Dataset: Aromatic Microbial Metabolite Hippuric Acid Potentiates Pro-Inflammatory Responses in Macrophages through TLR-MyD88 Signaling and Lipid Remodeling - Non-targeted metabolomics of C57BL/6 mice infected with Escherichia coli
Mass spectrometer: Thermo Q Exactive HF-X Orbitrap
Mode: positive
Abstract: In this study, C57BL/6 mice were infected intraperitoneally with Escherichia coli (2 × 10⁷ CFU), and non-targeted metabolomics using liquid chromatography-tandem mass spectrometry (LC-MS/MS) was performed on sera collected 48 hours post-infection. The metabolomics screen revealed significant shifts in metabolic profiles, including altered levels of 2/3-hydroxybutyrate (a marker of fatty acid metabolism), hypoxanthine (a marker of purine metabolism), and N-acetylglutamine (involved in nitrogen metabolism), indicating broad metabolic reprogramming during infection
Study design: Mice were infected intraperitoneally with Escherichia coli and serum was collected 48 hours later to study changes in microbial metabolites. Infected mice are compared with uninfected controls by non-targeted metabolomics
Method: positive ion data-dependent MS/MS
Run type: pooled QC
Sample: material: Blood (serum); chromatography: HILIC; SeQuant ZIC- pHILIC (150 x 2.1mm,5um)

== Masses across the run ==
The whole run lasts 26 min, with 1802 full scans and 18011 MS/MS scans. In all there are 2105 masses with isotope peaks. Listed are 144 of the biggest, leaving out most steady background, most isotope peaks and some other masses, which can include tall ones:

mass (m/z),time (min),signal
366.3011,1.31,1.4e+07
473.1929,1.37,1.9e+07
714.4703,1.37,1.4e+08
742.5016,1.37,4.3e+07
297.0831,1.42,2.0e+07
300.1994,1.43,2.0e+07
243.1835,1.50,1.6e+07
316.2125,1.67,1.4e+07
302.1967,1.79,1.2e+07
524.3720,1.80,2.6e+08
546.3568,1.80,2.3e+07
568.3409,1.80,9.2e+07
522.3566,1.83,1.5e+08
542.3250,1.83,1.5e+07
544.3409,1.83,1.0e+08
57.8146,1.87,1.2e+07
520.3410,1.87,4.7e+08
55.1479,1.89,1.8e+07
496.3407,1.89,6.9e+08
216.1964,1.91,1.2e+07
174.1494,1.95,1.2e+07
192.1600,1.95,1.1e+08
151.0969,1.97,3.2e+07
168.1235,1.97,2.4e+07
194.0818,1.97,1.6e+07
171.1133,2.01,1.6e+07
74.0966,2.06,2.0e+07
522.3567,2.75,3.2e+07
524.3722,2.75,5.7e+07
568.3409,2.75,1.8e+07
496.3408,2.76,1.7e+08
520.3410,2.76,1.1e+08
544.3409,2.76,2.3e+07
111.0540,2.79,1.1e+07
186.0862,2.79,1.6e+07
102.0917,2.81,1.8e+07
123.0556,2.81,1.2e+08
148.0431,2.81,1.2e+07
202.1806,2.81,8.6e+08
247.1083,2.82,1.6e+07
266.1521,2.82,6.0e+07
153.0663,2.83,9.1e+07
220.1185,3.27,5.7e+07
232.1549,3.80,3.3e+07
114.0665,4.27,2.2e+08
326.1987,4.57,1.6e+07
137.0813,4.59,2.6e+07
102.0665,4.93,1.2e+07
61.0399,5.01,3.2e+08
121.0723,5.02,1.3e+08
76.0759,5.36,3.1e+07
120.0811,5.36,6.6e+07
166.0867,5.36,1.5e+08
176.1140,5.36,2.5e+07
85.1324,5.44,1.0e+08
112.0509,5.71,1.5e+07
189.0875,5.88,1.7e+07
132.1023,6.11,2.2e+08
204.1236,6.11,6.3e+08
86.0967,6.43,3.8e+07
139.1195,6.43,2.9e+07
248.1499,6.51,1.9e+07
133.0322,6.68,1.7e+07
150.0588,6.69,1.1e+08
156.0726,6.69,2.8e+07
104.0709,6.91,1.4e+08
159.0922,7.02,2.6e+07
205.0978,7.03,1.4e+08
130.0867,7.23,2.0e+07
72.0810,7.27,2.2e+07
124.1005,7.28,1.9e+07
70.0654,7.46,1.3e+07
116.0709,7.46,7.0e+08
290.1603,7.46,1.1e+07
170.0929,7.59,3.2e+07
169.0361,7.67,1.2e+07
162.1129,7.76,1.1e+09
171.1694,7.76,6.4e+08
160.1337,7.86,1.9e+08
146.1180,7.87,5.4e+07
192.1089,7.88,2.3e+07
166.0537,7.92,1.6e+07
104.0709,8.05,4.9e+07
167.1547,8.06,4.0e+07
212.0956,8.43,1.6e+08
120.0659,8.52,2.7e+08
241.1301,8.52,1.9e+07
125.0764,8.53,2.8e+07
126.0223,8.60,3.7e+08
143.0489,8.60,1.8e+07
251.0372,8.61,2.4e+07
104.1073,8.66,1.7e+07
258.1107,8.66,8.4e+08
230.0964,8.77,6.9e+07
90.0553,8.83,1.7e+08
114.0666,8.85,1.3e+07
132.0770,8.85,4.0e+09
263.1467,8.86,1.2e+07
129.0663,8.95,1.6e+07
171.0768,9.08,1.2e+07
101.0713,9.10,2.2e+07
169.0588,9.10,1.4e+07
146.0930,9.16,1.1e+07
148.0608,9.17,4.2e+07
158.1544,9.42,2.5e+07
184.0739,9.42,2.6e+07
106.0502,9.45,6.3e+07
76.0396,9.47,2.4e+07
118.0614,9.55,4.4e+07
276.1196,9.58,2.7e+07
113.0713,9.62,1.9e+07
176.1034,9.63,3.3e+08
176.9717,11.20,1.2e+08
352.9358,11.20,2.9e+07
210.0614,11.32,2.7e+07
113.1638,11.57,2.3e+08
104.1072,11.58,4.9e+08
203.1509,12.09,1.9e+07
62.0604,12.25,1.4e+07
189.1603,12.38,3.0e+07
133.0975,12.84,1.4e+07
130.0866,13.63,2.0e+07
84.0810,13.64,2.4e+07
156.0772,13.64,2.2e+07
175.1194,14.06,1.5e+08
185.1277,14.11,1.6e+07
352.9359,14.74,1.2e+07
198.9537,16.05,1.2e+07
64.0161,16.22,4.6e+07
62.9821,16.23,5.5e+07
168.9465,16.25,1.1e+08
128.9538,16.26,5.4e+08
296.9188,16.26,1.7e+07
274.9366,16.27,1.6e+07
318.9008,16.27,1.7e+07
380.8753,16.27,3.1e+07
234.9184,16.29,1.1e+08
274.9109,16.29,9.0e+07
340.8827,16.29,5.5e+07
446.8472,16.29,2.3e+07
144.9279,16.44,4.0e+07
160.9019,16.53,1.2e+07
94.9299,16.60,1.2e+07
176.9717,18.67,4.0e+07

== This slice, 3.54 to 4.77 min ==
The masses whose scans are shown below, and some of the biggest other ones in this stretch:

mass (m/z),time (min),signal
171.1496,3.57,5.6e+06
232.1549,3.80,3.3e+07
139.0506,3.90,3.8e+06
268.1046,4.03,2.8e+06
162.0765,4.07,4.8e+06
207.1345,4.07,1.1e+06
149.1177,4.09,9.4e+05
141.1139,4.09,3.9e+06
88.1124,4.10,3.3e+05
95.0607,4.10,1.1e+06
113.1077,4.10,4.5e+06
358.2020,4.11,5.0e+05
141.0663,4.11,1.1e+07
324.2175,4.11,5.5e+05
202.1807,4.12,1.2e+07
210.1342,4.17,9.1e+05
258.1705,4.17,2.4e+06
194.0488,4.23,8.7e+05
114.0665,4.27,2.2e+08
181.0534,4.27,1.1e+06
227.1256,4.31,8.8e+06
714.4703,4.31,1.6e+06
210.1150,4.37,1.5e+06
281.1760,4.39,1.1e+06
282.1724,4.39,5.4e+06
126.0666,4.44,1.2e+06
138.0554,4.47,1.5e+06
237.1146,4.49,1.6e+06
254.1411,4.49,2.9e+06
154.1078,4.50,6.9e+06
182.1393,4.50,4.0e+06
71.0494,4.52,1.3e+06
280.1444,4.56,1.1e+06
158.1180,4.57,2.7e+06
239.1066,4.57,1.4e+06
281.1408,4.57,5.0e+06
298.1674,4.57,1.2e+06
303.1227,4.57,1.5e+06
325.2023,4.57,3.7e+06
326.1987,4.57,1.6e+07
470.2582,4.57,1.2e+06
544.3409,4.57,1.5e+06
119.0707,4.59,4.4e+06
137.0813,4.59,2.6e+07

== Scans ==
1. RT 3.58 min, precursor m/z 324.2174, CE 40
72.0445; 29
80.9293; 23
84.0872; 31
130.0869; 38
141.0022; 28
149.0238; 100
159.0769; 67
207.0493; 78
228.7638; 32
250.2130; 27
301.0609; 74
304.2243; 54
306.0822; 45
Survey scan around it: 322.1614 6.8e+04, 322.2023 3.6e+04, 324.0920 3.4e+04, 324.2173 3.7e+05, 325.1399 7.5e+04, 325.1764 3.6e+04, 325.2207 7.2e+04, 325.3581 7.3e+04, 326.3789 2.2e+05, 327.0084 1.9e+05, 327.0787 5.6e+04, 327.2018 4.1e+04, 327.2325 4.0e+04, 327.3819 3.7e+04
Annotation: Tentative composition C18H30NO4+. Some main peaks are unassigned, so the spectrum may be mixed.

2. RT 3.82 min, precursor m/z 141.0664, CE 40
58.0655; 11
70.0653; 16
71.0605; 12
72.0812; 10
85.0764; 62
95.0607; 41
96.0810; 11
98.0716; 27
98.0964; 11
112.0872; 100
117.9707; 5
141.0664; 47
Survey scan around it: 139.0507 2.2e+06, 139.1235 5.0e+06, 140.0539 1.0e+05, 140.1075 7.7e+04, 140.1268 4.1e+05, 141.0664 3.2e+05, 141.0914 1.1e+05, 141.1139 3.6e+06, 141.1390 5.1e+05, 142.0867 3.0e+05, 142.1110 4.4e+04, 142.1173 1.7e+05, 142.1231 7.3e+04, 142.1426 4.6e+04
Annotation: Likely formula C6H8N2O2 ([M+H]+, ion C6H9N2O2+). The spectrum may be mixed.

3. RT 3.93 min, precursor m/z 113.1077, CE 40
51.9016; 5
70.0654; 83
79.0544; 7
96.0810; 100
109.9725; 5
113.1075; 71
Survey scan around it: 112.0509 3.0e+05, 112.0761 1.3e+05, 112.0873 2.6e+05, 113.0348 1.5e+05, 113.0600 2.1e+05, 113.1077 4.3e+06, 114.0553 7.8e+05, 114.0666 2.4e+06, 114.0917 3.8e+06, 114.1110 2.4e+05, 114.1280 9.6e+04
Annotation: Ion formula C6H13N2+; adduct and structure open.
Peaks:
  113.1075: C6H13N2+ (precursor)
  96.0810: C6H10N+ (loss of NH3)
  70.0654: C4H8N+ (loss of C2H5N)

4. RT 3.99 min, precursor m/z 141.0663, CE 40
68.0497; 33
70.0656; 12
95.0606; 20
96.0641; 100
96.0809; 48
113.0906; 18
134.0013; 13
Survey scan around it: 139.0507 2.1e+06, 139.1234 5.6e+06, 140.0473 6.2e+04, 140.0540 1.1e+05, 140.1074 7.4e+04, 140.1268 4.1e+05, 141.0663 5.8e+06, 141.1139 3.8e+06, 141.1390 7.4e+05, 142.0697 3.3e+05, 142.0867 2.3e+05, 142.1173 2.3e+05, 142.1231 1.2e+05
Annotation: Ion formula C6H9N2O2+; adduct and structure open. Some main peaks are unassigned, so the spectrum may be mixed.

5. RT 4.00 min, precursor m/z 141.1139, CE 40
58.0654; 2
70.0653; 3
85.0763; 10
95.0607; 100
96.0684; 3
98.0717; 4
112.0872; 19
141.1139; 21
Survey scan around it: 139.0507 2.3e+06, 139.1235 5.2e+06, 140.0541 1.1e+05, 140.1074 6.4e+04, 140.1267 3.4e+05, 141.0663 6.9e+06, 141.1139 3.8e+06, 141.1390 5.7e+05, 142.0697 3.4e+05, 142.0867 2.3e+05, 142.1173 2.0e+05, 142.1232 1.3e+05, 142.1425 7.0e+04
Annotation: [M+H]+ of C6H12N4; best candidate, uncertain: Methenamine, C1N2CN3CN1CN(C2)C3. The spectrum may be mixed.
Candidates for C6H12N4 [M+H]+, with the chance of each:
  Methenamine, C1N2CN3CN1CN(C2)C3, p=0.63
  1,3,5,7-tetrazatricyclo[5.1.1.13,5]decane, C1N2CN1CN1CN(C1)C2, p=0.11
  1,2,3,4,5,6,7,8-octahydropyrazino[2,3-b]pyrazine, C1CNC2=C(N1)NCCN2, p=0.05
  1,3,5-triazatricyclo[3.3.1.03,7]nonan-7-amine, NC12CN3CN(CN1C3)C2, p=0.05
  something else, p=0.16
Peaks:
  141.1139: C6H13N4+ (precursor)
  112.0872: C5H10N3+ (loss of CH3N)
  98.0717: C4H8N3+ (loss of C2H5N)
  95.0607: C5H7N2+ (loss of CH6N2)
  85.0763: C4H9N2+ (loss of C2H4N2)

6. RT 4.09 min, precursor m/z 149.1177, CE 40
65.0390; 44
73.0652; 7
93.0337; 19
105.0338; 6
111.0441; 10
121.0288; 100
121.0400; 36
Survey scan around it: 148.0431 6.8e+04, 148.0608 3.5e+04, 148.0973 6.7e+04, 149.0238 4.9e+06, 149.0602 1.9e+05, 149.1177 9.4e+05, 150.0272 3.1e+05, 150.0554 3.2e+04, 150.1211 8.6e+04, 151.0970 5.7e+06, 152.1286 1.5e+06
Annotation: Tentative composition C7H17O3+. The spectrum may be mixed.

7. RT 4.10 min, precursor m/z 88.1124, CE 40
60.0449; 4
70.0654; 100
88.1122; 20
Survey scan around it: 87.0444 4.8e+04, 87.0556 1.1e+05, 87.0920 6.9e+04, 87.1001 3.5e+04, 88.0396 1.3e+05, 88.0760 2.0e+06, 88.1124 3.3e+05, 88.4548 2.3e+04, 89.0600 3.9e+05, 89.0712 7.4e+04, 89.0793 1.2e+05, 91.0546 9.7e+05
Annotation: Tentative composition C5H14N+. The spectrum may be mixed.

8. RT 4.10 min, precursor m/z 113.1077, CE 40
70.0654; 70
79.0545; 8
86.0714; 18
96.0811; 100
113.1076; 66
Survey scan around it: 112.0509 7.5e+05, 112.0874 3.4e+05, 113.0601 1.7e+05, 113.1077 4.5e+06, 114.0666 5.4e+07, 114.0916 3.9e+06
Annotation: Likely formula C6H12N2 ([M+H]+, ion C6H13N2+).
Peaks:
  113.1076: C6H13N2+ (precursor)
  96.0811: C6H10N+ (loss of NH3)
  70.0654: C4H8N+ (loss of C2H5N)

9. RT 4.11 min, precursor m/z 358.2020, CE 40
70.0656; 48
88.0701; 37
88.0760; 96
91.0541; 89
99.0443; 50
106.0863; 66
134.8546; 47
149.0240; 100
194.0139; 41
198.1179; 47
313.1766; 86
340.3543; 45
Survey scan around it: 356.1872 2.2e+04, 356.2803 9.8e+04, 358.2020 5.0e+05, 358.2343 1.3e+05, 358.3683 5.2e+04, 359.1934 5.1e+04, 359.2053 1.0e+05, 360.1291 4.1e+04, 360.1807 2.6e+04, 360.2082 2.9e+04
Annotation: Tentative composition C21H28NO4+.
Peaks:
  149.0240: C8H5O3+
  106.0863: C4H12NO2+
  99.0443: C5H7O2+
  91.0541: C7H7+
  88.0760: C4H10NO+
  70.0656: C4H8N+

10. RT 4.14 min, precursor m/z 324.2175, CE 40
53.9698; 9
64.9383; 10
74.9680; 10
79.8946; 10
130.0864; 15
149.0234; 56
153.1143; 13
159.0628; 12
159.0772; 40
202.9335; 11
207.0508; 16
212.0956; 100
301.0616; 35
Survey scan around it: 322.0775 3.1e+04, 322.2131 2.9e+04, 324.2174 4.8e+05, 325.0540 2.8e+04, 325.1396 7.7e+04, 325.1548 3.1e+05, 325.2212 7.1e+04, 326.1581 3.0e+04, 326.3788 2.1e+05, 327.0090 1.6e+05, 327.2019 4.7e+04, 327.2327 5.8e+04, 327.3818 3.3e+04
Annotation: Small ions: 153.1143 C7H13N4+, 130.0864 C6H12NO2+.

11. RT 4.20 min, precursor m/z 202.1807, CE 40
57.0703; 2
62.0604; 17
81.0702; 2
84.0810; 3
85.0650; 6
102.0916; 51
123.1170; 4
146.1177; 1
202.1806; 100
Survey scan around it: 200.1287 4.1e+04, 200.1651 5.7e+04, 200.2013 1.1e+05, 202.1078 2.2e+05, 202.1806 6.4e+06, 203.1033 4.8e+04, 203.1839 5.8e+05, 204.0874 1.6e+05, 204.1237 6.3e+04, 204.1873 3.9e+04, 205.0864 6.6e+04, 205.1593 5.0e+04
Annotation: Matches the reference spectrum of 4-Hydroxy-1-(2-hydroxyethyl)-2,2,6,6-tetramethylpiperidine. Formula C11H23NO2, ion [M+H]+, structure CC1(C)CC(O)CC(C)(C)N1CCO.
Peaks:
  202.1806: C11H24NO2+ (precursor)
  146.1177: C7H16NO2+ (loss of C4H8)
  123.1170: C9H15+
  102.0916: C5H12NO+
  85.0650: C5H9O+
  84.0810: C5H10N+ tetrahydropyridinium (piperidine type)
  81.0702: C6H9+
  62.0604: C2H8NO+

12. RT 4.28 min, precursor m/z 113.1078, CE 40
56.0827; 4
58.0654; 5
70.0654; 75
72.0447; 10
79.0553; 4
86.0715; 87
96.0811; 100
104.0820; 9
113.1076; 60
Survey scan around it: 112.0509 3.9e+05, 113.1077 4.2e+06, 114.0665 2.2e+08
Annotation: Ion formula C6H13N2+; adduct and structure open.
Candidates, with the chance of each:
  N-acetylputrescine, CC(=O)NCCCCN as [M+H-H2O]+, p=0.26
  2,4,5-trimethyl-2,3-dihydro-1H-imidazole, CC1=C(C)NC(C)N1 as [M+H]+, p=0.06
  5,6-dimethyl-1,2,3,6-tetrahydropyrazine, CC1=NCCNC1C as [M+H]+, p=0.03
  1-[(2R)-pyrrolidin-2-yl]ethanimine, CC(=N)C1CCCN1 as [M+H]+, p=0.03
  something else, p=0.62
Peaks:
  113.1076: C6H13N2+ (precursor)
  96.0811: C6H10N+ (loss of NH3)
  70.0654: C4H8N+ (loss of C2H5N)
  58.0654: C3H8N+ (loss of C3H5N)

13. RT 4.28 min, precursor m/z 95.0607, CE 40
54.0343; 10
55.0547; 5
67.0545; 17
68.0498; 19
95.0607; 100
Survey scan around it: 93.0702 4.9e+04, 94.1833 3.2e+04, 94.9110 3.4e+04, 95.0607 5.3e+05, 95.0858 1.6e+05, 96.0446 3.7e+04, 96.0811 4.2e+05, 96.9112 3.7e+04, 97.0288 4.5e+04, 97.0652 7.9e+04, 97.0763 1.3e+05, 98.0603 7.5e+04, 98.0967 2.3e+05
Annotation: Ion formula C5H7N2+; adduct and structure open.
Peaks:
  95.0607: C5H7N2+ (precursor)
  68.0498: C4H6N+ (loss of HCN)
  55.0547: C4H7+ (loss of CN2)
  54.0343: C3H4N+ (loss of C2H3N)

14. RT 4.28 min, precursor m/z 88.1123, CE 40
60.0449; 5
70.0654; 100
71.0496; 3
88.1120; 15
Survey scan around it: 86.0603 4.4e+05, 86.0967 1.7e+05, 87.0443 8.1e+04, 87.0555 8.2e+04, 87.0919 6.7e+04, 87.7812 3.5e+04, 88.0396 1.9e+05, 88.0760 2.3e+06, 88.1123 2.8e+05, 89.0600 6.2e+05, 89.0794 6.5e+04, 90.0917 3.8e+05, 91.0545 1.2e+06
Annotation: Tentative composition C5H14N+. The spectrum may be mixed.

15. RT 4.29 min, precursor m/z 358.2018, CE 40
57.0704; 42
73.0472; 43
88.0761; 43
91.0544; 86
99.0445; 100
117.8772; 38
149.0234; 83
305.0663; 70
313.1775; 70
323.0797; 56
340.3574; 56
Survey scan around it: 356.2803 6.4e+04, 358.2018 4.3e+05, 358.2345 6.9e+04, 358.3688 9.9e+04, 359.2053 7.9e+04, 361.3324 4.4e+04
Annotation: Tentative composition C21H28NO4+.
Peaks:
  149.0234: C8H5O3+
  99.0445: C5H7O2+
  91.0544: C7H7+
  88.0761: C4H10NO+
  57.0704: C4H9+

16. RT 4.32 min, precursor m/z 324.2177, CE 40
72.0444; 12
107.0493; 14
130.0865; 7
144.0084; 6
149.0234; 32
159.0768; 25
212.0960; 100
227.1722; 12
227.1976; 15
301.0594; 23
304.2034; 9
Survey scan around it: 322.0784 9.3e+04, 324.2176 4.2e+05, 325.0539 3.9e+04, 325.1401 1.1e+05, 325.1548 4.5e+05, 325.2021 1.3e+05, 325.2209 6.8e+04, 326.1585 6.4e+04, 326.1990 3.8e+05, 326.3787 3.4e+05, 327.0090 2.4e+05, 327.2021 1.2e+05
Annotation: Tentative composition C18H30NO4+. This scan alone may not settle the call. Some main peaks are unassigned, so the spectrum may be mixed.

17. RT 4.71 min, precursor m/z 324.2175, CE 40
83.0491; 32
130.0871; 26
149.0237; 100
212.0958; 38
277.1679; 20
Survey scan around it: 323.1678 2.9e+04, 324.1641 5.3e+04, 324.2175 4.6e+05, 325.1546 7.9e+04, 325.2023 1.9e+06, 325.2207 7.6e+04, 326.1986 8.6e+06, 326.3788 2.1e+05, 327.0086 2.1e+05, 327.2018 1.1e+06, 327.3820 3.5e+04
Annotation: Ion formula C18H30NO4+; adduct and structure open.
Peaks:
  277.1679: C16H23NO3+•
  149.0237: C8H5O3+
  83.0491: C5H7O+

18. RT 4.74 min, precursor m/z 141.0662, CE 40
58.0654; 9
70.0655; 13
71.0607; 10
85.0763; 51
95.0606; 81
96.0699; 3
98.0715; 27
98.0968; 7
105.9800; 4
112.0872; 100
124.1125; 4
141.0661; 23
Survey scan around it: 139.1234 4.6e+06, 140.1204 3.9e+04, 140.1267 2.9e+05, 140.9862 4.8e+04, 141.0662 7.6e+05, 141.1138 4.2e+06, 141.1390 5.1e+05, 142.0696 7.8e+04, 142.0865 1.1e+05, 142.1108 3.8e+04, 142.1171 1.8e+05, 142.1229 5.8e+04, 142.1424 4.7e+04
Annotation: Likely formula C6H8N2O2 ([M+H]+, ion C6H9N2O2+). The spectrum may be mixed.
Peaks:
  141.0661: C6H9N2O2+ (precursor)
  95.0606: C5H7N2+ (loss of CH2O2)
  85.0763: C4H9N2+ (loss of C2O2)
  71.0607: C3H7N2+ (loss of C3H2O2)
  70.0655: C4H8N+ (loss of C2HNO2)
  58.0654: C3H8N+ (loss of C3HNO2)

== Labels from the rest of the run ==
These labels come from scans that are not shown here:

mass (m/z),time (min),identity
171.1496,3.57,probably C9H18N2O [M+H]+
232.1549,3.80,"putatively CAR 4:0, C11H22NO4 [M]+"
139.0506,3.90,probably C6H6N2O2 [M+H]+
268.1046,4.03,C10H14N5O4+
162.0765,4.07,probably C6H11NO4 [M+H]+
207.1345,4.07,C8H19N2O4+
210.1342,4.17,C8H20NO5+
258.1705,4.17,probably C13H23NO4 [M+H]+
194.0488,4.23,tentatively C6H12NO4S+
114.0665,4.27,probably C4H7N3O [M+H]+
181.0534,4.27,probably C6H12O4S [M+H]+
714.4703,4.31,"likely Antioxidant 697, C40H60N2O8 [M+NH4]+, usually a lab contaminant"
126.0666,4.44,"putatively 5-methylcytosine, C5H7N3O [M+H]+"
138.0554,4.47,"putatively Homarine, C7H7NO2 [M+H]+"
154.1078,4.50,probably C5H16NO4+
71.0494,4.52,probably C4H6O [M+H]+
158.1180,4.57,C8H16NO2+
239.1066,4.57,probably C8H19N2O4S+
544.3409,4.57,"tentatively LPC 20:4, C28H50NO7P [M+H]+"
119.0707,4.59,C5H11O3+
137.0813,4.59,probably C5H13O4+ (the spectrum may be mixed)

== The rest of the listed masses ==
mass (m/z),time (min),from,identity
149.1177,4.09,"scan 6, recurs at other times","tentatively C7H17O3+ (the spectrum may be mixed) (perhaps background, or a peak's tail)"
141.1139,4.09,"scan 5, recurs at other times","tentatively Methenamine, C6H12N4 [M+H]+ (the spectrum may be mixed), usually a lab contaminant (perhaps background, or a peak's tail)"
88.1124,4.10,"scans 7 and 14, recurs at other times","tentatively C5H14N+ (the spectrum may be mixed) (perhaps background, or a peak's tail)"
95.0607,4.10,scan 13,C5H7N2+
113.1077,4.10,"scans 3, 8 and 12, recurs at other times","probably C6H12N2 [M+H]+ (perhaps background, or a peak's tail)"
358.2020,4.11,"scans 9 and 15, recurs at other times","tentatively C21H28NO4+ (perhaps background, or a peak's tail)"
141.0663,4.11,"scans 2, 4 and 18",probably C6H8N2O2 [M+H]+ (the spectrum may be mixed)
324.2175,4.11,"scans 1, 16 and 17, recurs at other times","tentatively C18H30NO4+ (the spectrum may be mixed) (perhaps background, or a peak's tail)"
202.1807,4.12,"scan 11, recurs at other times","putatively 4-Hydroxy-1-(2-hydroxyethyl)-2,2,6,6-tetramethylpiperidine, C11H23NO2 [M+H]+, usually a lab contaminant (perhaps background, or a peak's tail)"
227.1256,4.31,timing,probably [2M+H]+ of the molecule that gives 114.0665 (C4H7N3O)
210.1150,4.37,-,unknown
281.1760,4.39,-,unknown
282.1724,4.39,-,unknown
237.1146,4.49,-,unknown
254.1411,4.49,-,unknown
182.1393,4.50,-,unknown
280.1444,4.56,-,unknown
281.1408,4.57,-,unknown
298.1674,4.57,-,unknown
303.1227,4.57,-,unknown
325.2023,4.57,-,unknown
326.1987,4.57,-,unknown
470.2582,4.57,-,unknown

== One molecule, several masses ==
- At 4.27 min, 2 masses probably come from one molecule, C4H7N3O: 114.0665 [M+H]+ and 227.1256 [2M+H]+.